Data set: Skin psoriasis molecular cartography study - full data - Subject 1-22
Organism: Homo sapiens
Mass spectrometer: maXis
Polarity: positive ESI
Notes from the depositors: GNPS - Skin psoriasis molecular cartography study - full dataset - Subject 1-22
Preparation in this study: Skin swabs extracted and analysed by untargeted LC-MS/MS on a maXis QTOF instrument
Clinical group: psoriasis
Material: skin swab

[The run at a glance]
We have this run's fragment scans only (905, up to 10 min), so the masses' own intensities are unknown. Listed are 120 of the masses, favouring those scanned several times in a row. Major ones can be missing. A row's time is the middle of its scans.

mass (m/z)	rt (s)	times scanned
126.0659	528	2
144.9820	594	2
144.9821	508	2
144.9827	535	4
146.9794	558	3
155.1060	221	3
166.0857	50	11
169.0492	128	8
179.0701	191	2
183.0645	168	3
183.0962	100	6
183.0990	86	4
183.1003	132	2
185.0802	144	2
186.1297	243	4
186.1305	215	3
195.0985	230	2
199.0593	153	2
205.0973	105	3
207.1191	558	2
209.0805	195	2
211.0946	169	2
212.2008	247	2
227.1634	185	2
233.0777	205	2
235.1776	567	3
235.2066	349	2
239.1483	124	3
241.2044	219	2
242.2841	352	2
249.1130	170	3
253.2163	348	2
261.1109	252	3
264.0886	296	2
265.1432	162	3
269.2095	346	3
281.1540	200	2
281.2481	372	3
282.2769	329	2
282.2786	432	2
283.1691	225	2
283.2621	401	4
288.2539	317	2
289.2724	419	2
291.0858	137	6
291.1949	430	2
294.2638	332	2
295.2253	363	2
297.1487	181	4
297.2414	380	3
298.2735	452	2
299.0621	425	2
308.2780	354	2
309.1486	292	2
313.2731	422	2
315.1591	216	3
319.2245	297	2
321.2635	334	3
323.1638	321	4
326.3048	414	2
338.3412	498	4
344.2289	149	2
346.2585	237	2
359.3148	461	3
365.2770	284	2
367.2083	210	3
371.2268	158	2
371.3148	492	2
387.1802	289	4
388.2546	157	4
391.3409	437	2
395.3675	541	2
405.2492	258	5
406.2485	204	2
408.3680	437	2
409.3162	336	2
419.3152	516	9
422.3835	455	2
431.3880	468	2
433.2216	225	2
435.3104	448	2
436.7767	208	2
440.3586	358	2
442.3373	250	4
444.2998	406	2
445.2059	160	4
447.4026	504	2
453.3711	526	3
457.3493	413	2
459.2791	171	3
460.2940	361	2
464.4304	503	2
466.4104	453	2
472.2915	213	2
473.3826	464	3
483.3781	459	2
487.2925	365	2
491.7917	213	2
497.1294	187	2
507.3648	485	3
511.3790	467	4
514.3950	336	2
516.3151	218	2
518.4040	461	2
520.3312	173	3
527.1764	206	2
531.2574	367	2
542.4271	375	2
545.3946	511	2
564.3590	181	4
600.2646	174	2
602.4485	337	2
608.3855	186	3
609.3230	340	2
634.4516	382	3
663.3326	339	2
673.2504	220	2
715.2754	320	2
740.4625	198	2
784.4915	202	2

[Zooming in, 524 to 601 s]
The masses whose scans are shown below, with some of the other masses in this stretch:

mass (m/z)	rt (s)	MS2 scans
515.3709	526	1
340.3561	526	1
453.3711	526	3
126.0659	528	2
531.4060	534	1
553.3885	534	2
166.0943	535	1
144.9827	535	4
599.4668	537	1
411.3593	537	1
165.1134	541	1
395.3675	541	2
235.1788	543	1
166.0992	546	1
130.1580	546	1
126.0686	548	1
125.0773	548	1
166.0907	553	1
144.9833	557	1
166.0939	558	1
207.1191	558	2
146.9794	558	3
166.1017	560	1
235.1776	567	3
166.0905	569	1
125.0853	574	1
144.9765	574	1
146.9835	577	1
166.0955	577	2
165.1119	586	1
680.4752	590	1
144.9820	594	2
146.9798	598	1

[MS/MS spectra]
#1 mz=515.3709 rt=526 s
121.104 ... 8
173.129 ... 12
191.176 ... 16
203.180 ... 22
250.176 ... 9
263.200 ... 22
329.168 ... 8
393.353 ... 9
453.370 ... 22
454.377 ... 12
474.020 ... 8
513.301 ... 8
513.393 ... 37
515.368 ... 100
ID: Best ion formula, uncertain: C32H51O5+. This scan alone may not settle the call.

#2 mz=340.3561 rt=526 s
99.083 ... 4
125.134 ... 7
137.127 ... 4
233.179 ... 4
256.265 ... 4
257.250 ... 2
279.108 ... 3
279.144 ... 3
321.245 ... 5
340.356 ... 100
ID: Best ion formula, uncertain: C22H46NO+. This scan alone may not settle the call.

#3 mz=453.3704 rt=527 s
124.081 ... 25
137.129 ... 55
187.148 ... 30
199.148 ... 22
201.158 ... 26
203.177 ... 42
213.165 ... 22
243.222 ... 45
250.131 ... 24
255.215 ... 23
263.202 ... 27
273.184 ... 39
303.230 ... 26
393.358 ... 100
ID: Composition C31H49O2+; not identified further. This scan alone may not settle the call.

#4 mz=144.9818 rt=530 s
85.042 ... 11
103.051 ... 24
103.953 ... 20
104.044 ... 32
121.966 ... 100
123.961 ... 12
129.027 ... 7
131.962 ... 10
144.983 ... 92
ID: Best ion formula, uncertain: C5H2N2NaS+. This scan alone may not settle the call. Much of the strong signal is not assigned to this ion.

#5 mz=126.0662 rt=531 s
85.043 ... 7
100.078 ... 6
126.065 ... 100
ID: Best ion formula, uncertain: C5H8N3O+. This scan alone may not settle the call.

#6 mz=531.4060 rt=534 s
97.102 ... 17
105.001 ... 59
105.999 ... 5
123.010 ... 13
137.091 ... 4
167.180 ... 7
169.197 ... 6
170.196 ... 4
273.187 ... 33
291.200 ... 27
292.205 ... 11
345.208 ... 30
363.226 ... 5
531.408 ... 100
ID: C30H58O5S, [M+H]+: CCCCCCCCCCCCOC(=O)CCSCCC(=O)OCCCCCCC(O)CCCCC or an isomer (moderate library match). Chain, branch and double-bond positions are not determined.
Peaks: 531.408 precursor; 345.208 C18H33O4S+; 291.200 C15H31O3S+; 273.187 C15H29O2S+; 167.180 C12H23+; 123.010 C3H7O3S+; 105.001 C3H5O2S+; 97.102 C7H13+

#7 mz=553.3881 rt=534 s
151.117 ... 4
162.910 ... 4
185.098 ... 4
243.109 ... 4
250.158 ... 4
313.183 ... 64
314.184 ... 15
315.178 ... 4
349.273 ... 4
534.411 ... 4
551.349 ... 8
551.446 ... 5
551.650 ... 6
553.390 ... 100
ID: Comes out with scan 6, and together they fit one molecule, C30H58O5S, as [M+H]+ there and [M+Na]+ here. Without that clue: Best ion formula, uncertain: C33H54NaO5+. This scan alone may not settle the call.

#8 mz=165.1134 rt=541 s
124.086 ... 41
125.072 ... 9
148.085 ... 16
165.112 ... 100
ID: Best ion formula, uncertain: C8H13N4+. This scan alone may not settle the call.
Peaks: 165.112 precursor; 124.086 C6H10N3+ (loss of C2H3N)

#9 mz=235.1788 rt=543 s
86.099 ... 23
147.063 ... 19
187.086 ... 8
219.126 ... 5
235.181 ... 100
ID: Composition C14H23N2O+; not identified further. This scan alone may not settle the call.

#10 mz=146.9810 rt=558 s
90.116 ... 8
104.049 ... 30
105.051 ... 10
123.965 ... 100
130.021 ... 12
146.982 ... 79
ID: Likely inorganic or metal-containing ion.

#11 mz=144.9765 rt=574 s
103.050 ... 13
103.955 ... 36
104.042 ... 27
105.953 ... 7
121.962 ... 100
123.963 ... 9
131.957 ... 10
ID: Likely inorganic or metal-containing ion.

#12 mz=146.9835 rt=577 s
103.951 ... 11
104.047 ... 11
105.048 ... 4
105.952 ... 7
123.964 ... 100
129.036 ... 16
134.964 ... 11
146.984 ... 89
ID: Likely inorganic or metal-containing ion. This scan alone may not settle the call.

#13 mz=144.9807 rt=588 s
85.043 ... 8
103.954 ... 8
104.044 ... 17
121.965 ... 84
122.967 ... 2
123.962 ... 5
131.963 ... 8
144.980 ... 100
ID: Best ion formula, uncertain: C2H7ClO3P+. This scan alone may not settle the call. Much of the strong signal is not assigned to this ion.

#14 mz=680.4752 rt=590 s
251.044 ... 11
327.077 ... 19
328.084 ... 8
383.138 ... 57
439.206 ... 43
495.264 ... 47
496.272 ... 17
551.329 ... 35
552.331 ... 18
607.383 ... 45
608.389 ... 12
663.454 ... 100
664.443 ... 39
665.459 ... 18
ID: Best ion formula, uncertain: C42H67NO4P+.
Peaks: 665.459 C41H64NO4P+•; 664.443 C41H63NO4P+ (loss of CH4); 663.454 C42H64O4P+ (loss of NH3); 551.329 C34H48O4P+; 496.272 C30H41O4P+•; 495.264 C30H40O4P+; 439.206 C26H32O4P+; 383.138 C22H24O4P+; 327.077 C18H16O4P+

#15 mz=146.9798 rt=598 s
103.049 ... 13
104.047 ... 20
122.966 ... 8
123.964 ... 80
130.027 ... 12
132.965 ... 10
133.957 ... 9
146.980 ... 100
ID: Likely inorganic or metal-containing ion.

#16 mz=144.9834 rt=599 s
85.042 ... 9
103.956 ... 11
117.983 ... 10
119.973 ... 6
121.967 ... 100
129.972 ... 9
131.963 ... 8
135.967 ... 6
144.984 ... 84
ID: Best ion formula, uncertain: C5H2N2NaS+. This scan alone may not settle the call.

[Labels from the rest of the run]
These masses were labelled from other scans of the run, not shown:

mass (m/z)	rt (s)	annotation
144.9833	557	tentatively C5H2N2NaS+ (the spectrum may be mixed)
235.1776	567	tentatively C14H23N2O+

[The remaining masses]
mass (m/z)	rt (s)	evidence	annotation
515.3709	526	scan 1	tentatively C32H51O5+
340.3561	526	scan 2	tentatively C22H46NO+
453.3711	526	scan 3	probably C31H49O2+
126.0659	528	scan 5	tentatively C5H8N3O+
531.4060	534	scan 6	tentatively CCCCCCCCCCCCOC(=O)CCSCCC(=O)OCCCCCCC(O)CCCCC or an isomer, C30H58O5S [M+H]+, usually a lab contaminant
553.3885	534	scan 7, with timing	tentatively C33H54NaO5+, though it may just be [M+Na]+ of the molecule that gives 531.4060 (tentatively CCCCCCCCCCCCOC(=O)CCSCCC(=O)OCCCCCCC(O)CCCCC or an isomer), usually a lab contaminant
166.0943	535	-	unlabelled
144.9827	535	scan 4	tentatively C5H2N2NaS+ (the spectrum may be mixed)
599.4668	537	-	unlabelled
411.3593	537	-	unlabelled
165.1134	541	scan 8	tentatively C8H13N4+
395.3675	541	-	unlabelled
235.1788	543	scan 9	probably C14H23N2O+
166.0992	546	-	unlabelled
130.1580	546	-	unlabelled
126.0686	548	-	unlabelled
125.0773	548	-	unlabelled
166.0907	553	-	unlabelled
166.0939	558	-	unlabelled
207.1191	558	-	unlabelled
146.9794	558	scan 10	probably an inorganic or metal-containing ion
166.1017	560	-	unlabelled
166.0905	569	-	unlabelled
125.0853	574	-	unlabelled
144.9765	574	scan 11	probably an inorganic or metal-containing ion
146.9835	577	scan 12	probably an inorganic or metal-containing ion
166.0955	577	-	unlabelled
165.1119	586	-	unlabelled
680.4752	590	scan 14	tentatively C42H67NO4P+
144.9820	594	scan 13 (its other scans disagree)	tentatively C2H7ClO3P+ (the spectrum may be mixed)
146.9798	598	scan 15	probably an inorganic or metal-containing ion